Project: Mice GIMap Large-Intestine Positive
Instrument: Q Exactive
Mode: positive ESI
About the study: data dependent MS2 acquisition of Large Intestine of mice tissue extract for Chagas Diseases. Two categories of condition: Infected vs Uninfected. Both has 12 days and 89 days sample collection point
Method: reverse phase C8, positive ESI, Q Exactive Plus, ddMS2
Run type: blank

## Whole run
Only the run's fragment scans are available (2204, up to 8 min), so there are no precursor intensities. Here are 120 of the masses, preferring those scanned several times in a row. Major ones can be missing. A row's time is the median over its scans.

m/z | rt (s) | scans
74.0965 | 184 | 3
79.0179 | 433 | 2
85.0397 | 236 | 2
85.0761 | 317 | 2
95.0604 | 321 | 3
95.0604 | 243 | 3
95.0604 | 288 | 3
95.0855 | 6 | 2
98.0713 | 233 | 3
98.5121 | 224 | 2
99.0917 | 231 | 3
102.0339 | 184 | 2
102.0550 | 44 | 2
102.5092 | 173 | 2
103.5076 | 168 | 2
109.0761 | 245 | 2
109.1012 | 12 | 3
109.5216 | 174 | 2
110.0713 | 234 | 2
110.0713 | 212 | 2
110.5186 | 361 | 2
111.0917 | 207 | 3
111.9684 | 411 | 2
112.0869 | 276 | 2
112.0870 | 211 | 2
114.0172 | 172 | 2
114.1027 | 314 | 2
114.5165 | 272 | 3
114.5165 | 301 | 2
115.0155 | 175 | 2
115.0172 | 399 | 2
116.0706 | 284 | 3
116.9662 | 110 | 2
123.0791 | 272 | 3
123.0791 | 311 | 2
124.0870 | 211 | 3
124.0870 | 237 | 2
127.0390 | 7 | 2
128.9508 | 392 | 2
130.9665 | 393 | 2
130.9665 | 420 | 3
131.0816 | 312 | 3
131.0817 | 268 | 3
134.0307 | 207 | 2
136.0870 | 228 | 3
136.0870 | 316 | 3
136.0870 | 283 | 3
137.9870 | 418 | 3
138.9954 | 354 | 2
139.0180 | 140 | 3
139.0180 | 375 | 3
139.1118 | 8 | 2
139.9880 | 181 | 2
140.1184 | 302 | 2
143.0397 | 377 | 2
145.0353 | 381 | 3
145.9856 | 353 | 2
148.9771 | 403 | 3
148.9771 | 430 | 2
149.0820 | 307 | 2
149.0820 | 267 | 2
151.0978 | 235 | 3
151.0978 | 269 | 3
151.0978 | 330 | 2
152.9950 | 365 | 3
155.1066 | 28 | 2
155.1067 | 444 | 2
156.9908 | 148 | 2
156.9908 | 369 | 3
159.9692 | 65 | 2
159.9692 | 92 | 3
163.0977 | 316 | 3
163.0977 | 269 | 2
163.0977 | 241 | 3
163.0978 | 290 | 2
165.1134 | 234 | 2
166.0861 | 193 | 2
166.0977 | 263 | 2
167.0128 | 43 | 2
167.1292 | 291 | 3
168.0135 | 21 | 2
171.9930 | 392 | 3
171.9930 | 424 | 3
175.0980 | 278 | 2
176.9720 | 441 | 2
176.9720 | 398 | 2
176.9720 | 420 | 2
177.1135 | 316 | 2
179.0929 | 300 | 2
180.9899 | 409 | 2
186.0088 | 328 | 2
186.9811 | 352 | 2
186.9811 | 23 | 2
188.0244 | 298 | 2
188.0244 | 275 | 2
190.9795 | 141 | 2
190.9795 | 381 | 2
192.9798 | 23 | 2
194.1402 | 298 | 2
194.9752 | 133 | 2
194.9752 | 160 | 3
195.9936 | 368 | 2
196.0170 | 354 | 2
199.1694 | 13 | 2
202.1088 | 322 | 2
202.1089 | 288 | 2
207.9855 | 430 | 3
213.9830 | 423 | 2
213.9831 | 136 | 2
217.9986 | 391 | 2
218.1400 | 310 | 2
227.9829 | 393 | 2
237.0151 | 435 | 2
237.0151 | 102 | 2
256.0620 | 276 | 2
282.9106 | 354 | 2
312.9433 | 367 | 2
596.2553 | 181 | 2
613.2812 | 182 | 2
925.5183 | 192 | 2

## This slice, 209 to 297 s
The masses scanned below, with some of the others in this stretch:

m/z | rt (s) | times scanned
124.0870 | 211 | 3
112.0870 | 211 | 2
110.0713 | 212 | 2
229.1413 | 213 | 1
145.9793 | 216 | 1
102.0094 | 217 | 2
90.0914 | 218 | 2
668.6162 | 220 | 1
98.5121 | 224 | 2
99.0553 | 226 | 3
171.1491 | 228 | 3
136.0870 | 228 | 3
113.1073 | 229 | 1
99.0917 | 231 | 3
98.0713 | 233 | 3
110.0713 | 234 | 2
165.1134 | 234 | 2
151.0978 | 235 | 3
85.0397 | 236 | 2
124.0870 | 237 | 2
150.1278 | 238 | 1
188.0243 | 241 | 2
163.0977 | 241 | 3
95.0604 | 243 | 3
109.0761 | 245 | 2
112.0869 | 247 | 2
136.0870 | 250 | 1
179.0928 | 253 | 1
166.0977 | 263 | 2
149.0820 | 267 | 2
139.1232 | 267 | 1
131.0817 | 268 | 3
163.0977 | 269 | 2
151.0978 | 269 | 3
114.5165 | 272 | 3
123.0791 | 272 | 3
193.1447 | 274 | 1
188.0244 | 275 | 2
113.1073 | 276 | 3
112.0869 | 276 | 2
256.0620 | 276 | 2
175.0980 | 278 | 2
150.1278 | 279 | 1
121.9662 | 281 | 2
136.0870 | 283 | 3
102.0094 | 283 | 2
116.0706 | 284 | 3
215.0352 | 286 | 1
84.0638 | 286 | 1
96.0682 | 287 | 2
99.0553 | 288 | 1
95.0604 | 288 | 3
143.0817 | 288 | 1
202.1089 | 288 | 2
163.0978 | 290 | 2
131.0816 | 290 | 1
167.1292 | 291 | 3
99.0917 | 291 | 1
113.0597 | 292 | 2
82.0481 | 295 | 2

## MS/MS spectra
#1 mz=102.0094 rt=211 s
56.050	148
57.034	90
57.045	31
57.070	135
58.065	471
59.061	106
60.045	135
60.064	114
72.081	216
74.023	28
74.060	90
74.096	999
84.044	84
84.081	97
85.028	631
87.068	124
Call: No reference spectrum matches. Formula: undetermined.

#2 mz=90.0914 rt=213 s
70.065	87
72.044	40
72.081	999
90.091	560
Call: [M+H]+ of C4H11NO, probably Dimethylethanolamine, CN(C)CCO.
Possible structures for C4H11NO [M+H]+ (probability): 0.77 Dimethylethanolamine, CN(C)CCO | 0.23 other
Fragment ions: 72.081 = C4H10N+ | 90.091 = C4H12NO+ (precursor)

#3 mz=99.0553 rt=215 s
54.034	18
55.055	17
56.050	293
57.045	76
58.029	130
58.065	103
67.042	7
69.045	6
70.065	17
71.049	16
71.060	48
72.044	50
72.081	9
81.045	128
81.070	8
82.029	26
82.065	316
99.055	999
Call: Composition C4H7N2O+; not identified further.
Fragment ions: 54.034 = C3H4N+ | 56.050 = C3H6N+ | 57.045 = C2H5N2+ | 58.029 = C2H4NO+ | 71.060 = C3H7N2+ | 72.044 = C3H6NO+ | 81.045 = C4H5N2+ | 82.029 = C4H4NO+ | 99.055 = C4H7N2O+ (precursor)

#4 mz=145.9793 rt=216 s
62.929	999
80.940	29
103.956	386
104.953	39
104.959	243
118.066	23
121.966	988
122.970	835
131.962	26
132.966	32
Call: Reads as inorganic or metal-containing ion.

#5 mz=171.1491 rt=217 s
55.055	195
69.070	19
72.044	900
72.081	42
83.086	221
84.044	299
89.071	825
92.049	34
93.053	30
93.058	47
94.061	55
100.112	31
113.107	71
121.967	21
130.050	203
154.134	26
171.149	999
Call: Likely formula C9H18N2O ([M+H]+, ion C9H19N2O+).
Possible structures for C9H18N2O [M+H]+ (probability): 0.45 3-Cyclohexyl-1,1-dimethylurea, CN(C)C(=O)NC1CCCCC1 | 0.55 other
Fragment ions: 55.055 = C4H7+ | 72.044 = C3H6NO+ | 72.081 = C4H10N+ | 83.086 = C6H11+ | 84.044 = C4H6NO+ | 89.071 = C3H9N2O+ | 113.107 = C6H13N2+ | 171.149 = C9H19N2O+ (precursor)

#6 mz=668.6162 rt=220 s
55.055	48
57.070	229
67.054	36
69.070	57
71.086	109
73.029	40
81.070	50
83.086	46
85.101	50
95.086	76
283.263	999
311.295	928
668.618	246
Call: Ion formula probably C41H82NO5+.
Fragment ions: 55.055 = C4H7+ | 57.070 = C4H9+ | 69.070 = C5H9+ | 71.086 = C5H11+ | 73.029 = C3H5O2+ | 81.070 = C6H9+ | 83.086 = C6H11+ | 85.101 = C6H13+ | 95.086 = C7H11+ | 283.263 = C18H35O2+ | 311.295 = C20H39O2+ | 668.618 = C41H82NO5+ (precursor)

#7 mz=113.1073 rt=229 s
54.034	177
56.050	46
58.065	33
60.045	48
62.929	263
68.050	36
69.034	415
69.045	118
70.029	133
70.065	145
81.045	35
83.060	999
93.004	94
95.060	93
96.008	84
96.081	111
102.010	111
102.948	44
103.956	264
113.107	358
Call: Likely formula C6H12N2 ([M+H]+, ion C6H13N2+).
Possible structures for C6H12N2 [M+H]+ (probability): 0.23 1,4-Diazabicyclo[2.2.2]octane, C1CN2CCN1CC2 | 0.04 5,6-dimethyl-1,2,3,6-tetrahydropyrazine, CC1=NCCNC1C | 0.73 other
Fragment ions: 54.034 = C3H4N+ | 56.050 = C3H6N+ | 69.045 = C3H5N2+ | 70.065 = C4H8N+ | 83.060 = C4H7N2+ | 96.081 = C6H10N+ | 113.107 = C6H13N2+ (precursor)

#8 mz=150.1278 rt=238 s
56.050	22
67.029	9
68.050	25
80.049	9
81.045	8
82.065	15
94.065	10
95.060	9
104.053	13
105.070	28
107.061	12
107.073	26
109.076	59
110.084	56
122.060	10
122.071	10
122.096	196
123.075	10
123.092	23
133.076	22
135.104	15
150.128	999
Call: Composition C10H16N+; not identified further.
Fragment ions: 56.050 = C3H6N+ | 68.050 = C4H6N+ | 80.049 = C5H6N+ | 82.065 = C5H8N+ | 94.065 = C6H8N+ | 105.070 = C8H9+ | 107.073 = C7H9N+• | 122.096 = C8H12N+ | 150.128 = C10H16N+ (precursor)

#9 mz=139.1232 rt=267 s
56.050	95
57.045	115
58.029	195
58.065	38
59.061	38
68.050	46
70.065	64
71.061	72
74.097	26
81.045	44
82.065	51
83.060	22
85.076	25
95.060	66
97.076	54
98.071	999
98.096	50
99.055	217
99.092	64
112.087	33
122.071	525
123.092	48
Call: Composition C8H15N2+; not identified further. Another ion of the same compound would help confirm this. Much of the strong signal is not assigned to this ion.

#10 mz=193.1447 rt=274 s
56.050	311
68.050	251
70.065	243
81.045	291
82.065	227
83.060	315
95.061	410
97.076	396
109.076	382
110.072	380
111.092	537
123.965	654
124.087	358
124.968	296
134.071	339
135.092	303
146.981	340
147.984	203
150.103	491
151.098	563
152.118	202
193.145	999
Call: Ion formula probably C10H17N4+.
Fragment ions: 56.050 = C3H6N+ | 68.050 = C4H6N+ | 70.065 = C4H8N+ | 81.045 = C4H5N2+ | 82.065 = C5H8N+ | 83.060 = C4H7N2+ | 95.061 = C5H7N2+ | 97.076 = C5H9N2+ | 109.076 = C6H9N2+ | 110.072 = C5H8N3+ | 111.092 = C6H11N2+ | 124.087 = C6H10N3+ | 134.071 = C7H8N3+ | 135.092 = C8H11N2+ | 150.103 = C8H12N3+ | 151.098 = C7H11N4+ | 152.118 = C8H14N3+ | 193.145 = C10H17N4+ (precursor)

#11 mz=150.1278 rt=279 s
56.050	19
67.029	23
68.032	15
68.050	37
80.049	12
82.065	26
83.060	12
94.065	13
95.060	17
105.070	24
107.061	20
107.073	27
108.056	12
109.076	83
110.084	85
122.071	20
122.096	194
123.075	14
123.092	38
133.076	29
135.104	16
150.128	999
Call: Composition C10H16N+; not identified further.
Fragment ions: 56.050 = C3H6N+ | 68.050 = C4H6N+ | 80.049 = C5H6N+ | 82.065 = C5H8N+ | 94.065 = C6H8N+ | 105.070 = C8H9+ | 107.073 = C7H9N+• | 122.096 = C8H12N+ | 150.128 = C10H16N+ (precursor)

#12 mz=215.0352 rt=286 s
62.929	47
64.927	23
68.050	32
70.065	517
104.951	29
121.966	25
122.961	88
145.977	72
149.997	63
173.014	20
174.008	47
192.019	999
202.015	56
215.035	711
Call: Reads as iron adduct ion (FeC6H13N3O2+).

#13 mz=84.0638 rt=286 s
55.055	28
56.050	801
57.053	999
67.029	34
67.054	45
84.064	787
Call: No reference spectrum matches. Formula: undetermined. Neutral losses: HCN to 57.053.

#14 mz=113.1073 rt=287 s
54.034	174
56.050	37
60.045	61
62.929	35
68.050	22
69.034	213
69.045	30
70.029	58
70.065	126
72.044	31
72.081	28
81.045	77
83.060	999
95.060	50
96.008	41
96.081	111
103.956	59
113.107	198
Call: Likely formula C6H12N2 ([M+H]+, ion C6H13N2+).
Fragment ions: 54.034 = C3H4N+ | 70.065 = C4H8N+ | 83.060 = C4H7N2+ | 96.081 = C6H10N+ | 113.107 = C6H13N2+ (precursor)

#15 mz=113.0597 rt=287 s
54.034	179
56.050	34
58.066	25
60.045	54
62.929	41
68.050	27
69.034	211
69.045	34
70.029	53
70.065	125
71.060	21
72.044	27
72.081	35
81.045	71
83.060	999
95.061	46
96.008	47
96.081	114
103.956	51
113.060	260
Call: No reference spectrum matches. Formula: undetermined. By mass alone: 83.060 C4H7N2+, 81.045 C4H5N2+, 70.029 C3H4NO+, 69.034 C4H5O+, 54.034 C3H4N+.

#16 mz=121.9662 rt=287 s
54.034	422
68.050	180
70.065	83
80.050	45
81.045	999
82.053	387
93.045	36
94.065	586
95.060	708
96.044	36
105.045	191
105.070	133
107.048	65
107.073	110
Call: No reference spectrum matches. Formula: undetermined.

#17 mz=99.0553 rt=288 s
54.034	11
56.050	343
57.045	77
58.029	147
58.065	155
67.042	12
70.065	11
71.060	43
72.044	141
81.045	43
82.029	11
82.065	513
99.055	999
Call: Likely formula C4H6N2O ([M+H]+, ion C4H7N2O+).
Fragment ions: 56.050 = C3H6N+ | 57.045 = C2H5N2+ | 58.029 = C2H4NO+ | 71.060 = C3H7N2+ | 72.044 = C3H6NO+ | 81.045 = C4H5N2+ | 99.055 = C4H7N2O+ (precursor)

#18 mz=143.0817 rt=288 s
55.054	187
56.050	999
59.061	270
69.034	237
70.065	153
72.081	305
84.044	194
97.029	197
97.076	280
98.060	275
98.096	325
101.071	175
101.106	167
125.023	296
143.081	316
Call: Composition C6H11N2O2+; not identified further.
Fragment ions: 55.054 = C4H7+ | 56.050 = C3H6N+ | 59.061 = C2H7N2+ | 69.034 = C4H5O+ | 70.065 = C4H8N+ | 72.081 = C4H10N+ | 84.044 = C4H6NO+ | 97.029 = C5H5O2+ | 97.076 = C5H9N2+ | 98.060 = C5H8NO+ | 101.071 = C4H9N2O+ | 143.081 = C6H11N2O2+ (precursor)

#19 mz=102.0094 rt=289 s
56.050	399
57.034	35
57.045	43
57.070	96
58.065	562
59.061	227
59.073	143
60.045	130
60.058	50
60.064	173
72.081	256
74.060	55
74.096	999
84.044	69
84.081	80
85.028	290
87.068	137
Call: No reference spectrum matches. Formula: undetermined.

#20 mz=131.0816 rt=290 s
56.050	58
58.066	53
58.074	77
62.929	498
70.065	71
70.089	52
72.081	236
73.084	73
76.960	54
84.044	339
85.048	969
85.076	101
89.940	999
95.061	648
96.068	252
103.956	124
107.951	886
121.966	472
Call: Ion formula probably C5H11N2O2+. Much of the strong signal is not assigned to this ion.

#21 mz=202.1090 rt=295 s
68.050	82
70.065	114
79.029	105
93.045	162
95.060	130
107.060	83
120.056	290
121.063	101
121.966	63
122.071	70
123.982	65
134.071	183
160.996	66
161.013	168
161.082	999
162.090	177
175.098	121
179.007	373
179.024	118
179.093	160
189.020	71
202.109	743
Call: Ion formula probably C10H12N5+.
Fragment ions: 68.050 = C4H6N+ | 70.065 = C4H8N+ | 79.029 = C4H3N2+ | 93.045 = C5H5N2+ | 95.060 = C5H7N2+ | 107.060 = C6H7N2+ | 120.056 = C6H6N3+ | 121.063 = C6H7N3+• | 122.071 = C6H8N3+ | 134.071 = C7H8N3+ | 161.082 = C8H9N4+ | 162.090 = C8H10N4+• | 175.098 = C9H11N4+ | 202.109 = C10H12N5+ (precursor)

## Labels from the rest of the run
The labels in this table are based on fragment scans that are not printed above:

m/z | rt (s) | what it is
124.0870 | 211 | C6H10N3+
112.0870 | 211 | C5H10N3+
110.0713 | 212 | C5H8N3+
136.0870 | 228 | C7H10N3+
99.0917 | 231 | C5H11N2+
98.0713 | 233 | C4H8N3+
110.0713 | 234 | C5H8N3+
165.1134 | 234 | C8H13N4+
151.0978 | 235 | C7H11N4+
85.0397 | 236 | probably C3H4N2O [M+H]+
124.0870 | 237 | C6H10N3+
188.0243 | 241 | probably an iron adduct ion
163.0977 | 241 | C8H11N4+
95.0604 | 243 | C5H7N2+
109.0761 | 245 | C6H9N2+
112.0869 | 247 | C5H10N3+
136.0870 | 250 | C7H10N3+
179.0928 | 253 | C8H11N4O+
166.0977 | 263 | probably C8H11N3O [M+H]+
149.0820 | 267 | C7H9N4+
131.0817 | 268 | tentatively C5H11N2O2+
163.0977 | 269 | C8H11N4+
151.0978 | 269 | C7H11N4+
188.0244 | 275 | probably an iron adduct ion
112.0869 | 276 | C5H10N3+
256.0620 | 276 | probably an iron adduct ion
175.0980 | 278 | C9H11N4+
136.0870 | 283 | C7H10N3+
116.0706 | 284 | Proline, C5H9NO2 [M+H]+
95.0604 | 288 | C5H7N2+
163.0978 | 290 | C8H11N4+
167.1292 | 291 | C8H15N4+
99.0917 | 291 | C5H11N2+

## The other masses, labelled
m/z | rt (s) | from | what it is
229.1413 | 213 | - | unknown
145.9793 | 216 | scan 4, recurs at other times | probably an inorganic or metal-containing ion (perhaps background, or a peak's tail)
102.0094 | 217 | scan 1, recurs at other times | unknown (perhaps background, or a peak's tail)
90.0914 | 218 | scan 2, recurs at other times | likely Dimethylethanolamine, C4H11NO [M+H]+ (perhaps background, or a peak's tail)
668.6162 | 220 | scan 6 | tentatively C41H82NO5+
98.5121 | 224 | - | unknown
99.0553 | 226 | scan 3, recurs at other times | C4H7N2O+ (perhaps background, or a peak's tail)
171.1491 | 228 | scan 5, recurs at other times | probably C9H18N2O [M+H]+ (perhaps background, or a peak's tail)
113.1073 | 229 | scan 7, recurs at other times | probably C6H12N2 [M+H]+ (perhaps background, or a peak's tail)
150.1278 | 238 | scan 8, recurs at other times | C10H16N+ (perhaps background, or a peak's tail)
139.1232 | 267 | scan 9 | probably C8H15N2+ (the spectrum may be mixed)
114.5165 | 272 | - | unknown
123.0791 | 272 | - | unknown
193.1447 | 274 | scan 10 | tentatively C10H17N4+
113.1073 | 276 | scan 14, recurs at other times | probably C6H12N2 [M+H]+ (perhaps background, or a peak's tail)
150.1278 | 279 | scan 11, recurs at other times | C10H16N+ (perhaps background, or a peak's tail)
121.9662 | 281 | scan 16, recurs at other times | unknown (perhaps background, or a peak's tail)
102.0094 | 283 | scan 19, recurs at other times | unknown (perhaps background, or a peak's tail)
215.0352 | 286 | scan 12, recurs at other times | probably an iron adduct ion (perhaps background, or a peak's tail)
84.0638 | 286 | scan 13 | unknown
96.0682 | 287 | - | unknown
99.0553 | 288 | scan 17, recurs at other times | probably C4H6N2O [M+H]+ (perhaps background, or a peak's tail)
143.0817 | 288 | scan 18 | C6H11N2O2+
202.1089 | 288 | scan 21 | tentatively C10H12N5+
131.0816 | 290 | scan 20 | tentatively C5H11N2O2+ (the spectrum may be mixed)
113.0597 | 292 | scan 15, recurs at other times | unknown (perhaps background, or a peak's tail)
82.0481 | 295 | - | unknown